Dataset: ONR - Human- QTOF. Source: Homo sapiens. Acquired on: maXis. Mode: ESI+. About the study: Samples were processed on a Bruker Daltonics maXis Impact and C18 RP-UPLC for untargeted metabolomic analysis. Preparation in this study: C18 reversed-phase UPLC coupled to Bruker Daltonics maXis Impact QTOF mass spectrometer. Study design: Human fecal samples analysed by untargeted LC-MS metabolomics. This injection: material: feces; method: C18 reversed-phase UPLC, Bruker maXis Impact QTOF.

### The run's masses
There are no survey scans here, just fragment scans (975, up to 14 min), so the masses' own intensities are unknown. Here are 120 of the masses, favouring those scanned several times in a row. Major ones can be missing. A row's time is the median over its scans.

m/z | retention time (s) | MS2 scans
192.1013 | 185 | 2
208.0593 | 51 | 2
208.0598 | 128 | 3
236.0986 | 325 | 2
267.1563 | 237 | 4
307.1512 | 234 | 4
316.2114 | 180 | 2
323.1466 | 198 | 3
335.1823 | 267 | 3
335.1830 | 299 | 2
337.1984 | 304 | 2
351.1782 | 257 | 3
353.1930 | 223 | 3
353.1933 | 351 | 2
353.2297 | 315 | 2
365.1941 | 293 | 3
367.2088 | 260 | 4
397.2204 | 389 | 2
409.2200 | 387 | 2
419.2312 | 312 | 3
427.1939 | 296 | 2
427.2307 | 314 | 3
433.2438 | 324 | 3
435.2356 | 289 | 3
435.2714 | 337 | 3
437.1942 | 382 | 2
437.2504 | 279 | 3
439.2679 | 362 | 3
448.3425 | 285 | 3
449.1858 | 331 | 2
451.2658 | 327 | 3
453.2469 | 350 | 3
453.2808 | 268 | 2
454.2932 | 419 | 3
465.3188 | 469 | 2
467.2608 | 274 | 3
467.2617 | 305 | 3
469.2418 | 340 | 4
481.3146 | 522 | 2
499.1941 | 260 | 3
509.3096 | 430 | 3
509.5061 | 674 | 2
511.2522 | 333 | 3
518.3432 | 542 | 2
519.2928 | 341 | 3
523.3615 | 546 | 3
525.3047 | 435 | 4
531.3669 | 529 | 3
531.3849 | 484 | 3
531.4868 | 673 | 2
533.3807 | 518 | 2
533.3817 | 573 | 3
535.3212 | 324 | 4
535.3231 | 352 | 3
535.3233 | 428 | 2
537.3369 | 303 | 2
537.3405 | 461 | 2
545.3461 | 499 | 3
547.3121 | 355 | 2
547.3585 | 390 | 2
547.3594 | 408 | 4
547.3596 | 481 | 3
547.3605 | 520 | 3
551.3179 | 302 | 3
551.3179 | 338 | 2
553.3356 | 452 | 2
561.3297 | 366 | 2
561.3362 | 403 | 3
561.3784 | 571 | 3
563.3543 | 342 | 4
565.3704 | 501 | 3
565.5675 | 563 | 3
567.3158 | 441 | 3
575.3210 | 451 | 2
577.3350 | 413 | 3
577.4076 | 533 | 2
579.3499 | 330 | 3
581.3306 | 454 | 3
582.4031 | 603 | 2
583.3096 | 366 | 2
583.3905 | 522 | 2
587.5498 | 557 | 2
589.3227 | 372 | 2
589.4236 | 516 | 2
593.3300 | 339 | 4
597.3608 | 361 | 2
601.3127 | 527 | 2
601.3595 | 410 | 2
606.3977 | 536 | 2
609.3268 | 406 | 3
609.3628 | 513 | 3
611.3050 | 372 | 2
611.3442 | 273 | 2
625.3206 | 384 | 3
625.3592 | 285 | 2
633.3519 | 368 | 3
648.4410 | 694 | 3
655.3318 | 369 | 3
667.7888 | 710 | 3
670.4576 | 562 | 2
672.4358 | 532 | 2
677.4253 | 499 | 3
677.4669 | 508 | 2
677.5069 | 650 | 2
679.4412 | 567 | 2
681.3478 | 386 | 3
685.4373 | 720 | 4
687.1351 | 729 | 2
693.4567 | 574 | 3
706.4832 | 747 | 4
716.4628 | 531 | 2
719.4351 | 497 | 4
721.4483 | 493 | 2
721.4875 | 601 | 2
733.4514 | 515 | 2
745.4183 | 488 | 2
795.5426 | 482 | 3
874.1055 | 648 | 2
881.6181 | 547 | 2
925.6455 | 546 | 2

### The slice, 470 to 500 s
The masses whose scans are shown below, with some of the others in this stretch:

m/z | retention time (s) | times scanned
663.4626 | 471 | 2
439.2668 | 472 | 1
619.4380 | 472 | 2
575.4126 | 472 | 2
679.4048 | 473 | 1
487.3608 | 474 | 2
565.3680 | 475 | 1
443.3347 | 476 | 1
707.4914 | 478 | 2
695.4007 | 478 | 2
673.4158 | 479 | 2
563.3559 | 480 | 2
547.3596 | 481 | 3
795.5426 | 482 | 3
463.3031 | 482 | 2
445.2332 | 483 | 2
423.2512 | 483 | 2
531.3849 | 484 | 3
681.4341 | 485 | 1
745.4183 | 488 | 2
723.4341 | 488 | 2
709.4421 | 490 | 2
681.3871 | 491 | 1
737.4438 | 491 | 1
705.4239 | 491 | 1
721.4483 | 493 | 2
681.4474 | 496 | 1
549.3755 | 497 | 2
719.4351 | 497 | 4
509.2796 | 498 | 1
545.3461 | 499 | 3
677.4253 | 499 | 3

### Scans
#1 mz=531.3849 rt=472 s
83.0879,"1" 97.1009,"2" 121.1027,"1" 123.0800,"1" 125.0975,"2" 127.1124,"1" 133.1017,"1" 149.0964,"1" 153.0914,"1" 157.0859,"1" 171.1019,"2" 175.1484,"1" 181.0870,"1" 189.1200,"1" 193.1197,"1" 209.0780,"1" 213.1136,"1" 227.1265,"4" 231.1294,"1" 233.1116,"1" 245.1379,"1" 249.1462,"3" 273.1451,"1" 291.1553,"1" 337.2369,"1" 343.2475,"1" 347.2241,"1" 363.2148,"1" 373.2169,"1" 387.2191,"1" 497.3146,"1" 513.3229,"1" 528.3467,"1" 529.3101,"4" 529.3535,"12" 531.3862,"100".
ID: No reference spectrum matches. Formula: undetermined. Small ions: 171.1019 C9H15O3+, 157.0859 C8H13O3+, 153.0914 C9H13O2+, 149.0964 C10H13O+, 133.1017 C10H13+, 97.1009 C7H13+.

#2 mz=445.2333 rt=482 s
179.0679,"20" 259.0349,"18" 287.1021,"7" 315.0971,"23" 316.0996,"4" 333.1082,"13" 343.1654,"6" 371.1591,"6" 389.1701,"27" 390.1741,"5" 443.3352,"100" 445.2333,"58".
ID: Ion formula probably C20H39NaO7P+. (p = 0.90). Class: Organic phosphonic acids and derivatives.
Assigned peaks: 179.0679 C8H12NaO3+ | 259.0349 C8H13NaO6P+ | 287.1021 C11H21NaO5P+ | 315.0971 C12H21NaO6P+ | 333.1082 C12H23NaO7P+ | 371.1591 C16H29NaO6P+ (loss of C4H10O) | 389.1701 C16H31NaO7P+ (loss of C4H8) | 445.2333 C20H39NaO7P+ precursor

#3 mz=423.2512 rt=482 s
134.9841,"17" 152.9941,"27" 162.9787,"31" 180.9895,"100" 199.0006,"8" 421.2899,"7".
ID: [M+H]+ of C20H39O7P; best candidate, uncertain: dibutyl 2-dibutoxyphosphorylbutanedioate, CCCCOC(=O)CC(C(=O)OCCCC)P(=O)(OCCCC)OCCCC. (p = 0.64). Class: Organic phosphonic acids and derivatives.
Structure candidates for C20H39O7P [M+H]+, most likely first: 0.64 dibutyl 2-dibutoxyphosphorylbutanedioate, CCCCOC(=O)CC(C(=O)OCCCC)P(=O)(OCCCC)OCCCC | 0.36 other
Assigned peaks: 134.9841 C3H4O4P+ | 152.9941 C3H6O5P+ | 162.9787 C4H4O5P+ | 180.9895 C4H6O6P+ | 199.0006 C4H8O7P+

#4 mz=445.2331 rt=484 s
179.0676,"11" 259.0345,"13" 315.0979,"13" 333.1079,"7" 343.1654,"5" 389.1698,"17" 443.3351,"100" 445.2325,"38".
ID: Comes out with scan 3, and together they fit one molecule, C20H39O7P, as [M+H]+ there and [M+Na]+ here. That would make the ion C20H39NaO7P+.

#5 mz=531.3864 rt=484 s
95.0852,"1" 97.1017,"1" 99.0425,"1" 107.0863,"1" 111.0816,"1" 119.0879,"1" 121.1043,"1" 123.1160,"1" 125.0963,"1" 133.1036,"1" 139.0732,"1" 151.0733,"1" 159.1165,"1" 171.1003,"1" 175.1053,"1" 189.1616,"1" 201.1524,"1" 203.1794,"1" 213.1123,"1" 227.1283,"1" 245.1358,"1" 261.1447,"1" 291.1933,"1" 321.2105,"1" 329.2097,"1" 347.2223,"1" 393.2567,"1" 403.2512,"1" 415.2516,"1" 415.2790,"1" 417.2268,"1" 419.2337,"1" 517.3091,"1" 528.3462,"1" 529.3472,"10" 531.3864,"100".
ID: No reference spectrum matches. Formula: undetermined. Small ions: 159.1165 C12H15+, 125.0963 C8H13O+, 123.1160 C9H15+, 97.1017 C7H13+, 95.0852 C7H11+.

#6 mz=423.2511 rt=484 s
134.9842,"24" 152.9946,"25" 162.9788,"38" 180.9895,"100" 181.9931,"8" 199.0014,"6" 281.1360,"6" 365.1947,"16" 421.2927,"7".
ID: [M+H]+ of C20H39O7P; best candidate, uncertain: dibutyl 2-dibutoxyphosphorylbutanedioate, CCCCOC(=O)CC(C(=O)OCCCC)P(=O)(OCCCC)OCCCC. (p = 0.63). Class: Organic phosphonic acids and derivatives.
Structure candidates for C20H39O7P [M+H]+, most likely first: 0.63 dibutyl 2-dibutoxyphosphorylbutanedioate, CCCCOC(=O)CC(C(=O)OCCCC)P(=O)(OCCCC)OCCCC | 0.37 other
Assigned peaks: 134.9842 C3H4O4P+ | 152.9946 C3H6O5P+ | 162.9788 C4H4O5P+ | 180.9895 C4H6O6P+

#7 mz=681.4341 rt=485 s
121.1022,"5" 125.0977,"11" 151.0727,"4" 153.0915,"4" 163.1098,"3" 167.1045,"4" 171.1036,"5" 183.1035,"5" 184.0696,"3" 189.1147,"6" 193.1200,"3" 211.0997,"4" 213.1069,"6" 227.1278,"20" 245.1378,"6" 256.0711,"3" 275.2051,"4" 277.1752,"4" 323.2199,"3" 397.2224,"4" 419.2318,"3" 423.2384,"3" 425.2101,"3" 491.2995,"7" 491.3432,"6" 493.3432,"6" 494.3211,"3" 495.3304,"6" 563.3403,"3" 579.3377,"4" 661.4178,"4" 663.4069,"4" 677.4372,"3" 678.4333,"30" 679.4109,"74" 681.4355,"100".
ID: Ion formula probably C39H62NaO8+. This scan alone may not settle the call.

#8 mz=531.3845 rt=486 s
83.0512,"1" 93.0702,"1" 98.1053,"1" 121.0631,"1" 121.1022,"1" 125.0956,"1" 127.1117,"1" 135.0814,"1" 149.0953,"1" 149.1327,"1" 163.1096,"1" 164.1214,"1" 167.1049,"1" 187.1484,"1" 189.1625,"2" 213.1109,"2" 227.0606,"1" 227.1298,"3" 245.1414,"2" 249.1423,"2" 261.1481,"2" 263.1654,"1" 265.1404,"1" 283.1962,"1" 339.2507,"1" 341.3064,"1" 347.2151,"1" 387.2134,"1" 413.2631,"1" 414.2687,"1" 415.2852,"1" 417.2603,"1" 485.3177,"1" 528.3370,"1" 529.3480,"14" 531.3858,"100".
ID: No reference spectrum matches. Formula: undetermined. Small ions: 149.1327 C11H17+, 127.1117 C8H15O+, 93.0702 C7H9+.

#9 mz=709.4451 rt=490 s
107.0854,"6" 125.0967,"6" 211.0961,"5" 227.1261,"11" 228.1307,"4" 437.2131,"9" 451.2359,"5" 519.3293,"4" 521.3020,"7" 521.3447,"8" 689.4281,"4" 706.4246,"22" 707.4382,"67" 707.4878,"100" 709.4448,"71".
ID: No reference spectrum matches. Formula: undetermined. Small ions: 125.0967 C8H13O+, 107.0854 C8H11+.

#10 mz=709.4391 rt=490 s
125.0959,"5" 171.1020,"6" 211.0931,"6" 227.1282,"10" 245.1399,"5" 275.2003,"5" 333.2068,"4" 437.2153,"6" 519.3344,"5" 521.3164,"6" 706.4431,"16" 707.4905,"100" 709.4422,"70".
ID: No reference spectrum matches. Formula: undetermined. Small ions: 171.1020 C9H15O3+, 125.0959 C8H13O+.

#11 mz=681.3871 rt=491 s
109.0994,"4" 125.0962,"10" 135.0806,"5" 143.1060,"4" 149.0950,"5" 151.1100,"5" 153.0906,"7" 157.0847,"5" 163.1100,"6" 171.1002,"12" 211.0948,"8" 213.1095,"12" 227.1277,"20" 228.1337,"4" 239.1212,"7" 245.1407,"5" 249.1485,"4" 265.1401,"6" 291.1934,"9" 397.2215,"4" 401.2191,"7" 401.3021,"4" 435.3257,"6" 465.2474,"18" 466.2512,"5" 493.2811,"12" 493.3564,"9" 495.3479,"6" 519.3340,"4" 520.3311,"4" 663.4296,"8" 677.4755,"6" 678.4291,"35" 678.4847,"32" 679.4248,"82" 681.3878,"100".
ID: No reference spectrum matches. Formula: undetermined. Small ions: 135.0806 C9H11O+, 125.0962 C8H13O+.

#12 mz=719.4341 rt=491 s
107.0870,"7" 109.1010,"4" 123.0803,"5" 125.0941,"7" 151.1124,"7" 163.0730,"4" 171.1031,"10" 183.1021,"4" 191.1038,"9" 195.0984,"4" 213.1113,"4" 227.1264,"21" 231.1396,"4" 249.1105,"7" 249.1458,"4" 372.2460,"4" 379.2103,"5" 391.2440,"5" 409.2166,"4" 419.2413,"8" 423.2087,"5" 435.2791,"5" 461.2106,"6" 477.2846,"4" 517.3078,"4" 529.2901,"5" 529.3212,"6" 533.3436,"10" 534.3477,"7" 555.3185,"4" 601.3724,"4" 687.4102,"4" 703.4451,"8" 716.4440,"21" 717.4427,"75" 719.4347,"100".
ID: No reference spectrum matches. Formula: undetermined. Small ions: 123.0803 C8H11O+, 109.1010 C8H13+.

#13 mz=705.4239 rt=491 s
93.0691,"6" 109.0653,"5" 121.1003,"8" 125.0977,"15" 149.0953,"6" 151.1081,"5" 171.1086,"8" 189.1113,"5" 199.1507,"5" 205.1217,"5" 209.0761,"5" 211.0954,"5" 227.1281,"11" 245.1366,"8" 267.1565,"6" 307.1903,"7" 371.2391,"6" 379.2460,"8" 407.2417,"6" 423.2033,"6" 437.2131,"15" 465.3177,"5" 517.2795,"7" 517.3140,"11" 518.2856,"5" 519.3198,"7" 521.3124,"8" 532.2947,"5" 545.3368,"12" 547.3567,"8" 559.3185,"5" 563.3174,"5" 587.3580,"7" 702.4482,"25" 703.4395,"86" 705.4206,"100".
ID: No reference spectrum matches. Formula: undetermined. Small ions: 121.1003 C9H13+, 109.0653 C7H9O+, 93.0691 C7H9+.

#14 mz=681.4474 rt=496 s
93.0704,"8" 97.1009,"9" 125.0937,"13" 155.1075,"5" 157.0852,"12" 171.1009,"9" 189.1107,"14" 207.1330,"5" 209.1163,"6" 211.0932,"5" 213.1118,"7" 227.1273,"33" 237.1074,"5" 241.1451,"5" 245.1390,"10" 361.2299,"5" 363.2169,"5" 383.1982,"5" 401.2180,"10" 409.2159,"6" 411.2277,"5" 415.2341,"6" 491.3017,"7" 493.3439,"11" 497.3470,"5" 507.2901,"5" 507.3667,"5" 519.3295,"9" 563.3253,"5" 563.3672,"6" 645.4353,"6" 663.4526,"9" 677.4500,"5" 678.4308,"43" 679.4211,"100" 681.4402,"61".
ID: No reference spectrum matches. Formula: undetermined. Small ions: 97.1009 C7H13+, 93.0704 C7H9+.

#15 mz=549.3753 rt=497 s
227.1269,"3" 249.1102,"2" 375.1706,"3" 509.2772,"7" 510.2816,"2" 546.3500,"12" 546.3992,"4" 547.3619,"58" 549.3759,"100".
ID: Ion formula probably C30H54NaO7+. Another ion of the same compound would help confirm this.

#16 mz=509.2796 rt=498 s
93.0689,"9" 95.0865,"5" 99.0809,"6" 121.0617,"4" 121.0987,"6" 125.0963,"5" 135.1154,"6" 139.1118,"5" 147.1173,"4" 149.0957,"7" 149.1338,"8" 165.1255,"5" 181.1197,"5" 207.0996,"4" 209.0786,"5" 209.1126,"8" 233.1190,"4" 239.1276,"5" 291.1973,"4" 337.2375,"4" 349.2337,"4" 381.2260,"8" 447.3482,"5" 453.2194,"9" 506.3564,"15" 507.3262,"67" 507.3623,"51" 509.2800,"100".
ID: Ion formula probably C29H43NaO4P+. Another ion of the same compound would help confirm this.

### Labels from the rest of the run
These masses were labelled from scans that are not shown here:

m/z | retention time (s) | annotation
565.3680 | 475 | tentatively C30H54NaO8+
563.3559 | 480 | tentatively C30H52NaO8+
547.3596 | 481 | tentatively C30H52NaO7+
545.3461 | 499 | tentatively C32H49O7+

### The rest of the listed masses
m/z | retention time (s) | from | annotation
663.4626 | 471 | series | probably an ethoxylated polymer, in a series with steps of C2H4O
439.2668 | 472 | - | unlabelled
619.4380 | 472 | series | probably an ethoxylated polymer, in a series with steps of C2H4O
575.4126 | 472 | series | probably an ethoxylated polymer, in a series with steps of C2H4O
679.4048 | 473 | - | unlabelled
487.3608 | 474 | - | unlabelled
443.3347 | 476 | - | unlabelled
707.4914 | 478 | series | probably an ethoxylated polymer, in a series with steps of C2H4O
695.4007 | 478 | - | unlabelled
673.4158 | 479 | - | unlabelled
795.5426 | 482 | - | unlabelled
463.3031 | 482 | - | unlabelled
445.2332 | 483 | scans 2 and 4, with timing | probably [M+Na]+ of the molecule that gives 423.2512 (tentatively dibutyl 2-dibutoxyphosphorylbutanedioate), usually a lab contaminant
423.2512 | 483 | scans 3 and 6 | tentatively dibutyl 2-dibutoxyphosphorylbutanedioate, C20H39O7P [M+H]+, usually a lab contaminant
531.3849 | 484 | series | probably an ethoxylated polymer, in a series with steps of C2H4O
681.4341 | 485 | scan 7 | tentatively C39H62NaO8+
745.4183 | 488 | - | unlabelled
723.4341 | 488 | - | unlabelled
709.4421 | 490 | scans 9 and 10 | unlabelled
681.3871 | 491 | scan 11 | unlabelled
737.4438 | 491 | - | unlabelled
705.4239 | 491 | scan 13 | unlabelled
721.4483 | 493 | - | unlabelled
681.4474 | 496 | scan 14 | unlabelled
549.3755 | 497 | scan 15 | tentatively C30H54NaO7+
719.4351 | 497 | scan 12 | unlabelled
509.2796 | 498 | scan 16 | tentatively C29H43NaO4P+
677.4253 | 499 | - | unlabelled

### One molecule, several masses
- At 483 s, 2 masses probably come from one molecule, tentatively dibutyl 2-dibutoxyphosphorylbutanedioate (C20H39O7P), usually a lab contaminant: 423.2512 [M+H]+ and 445.2332 [M+Na]+.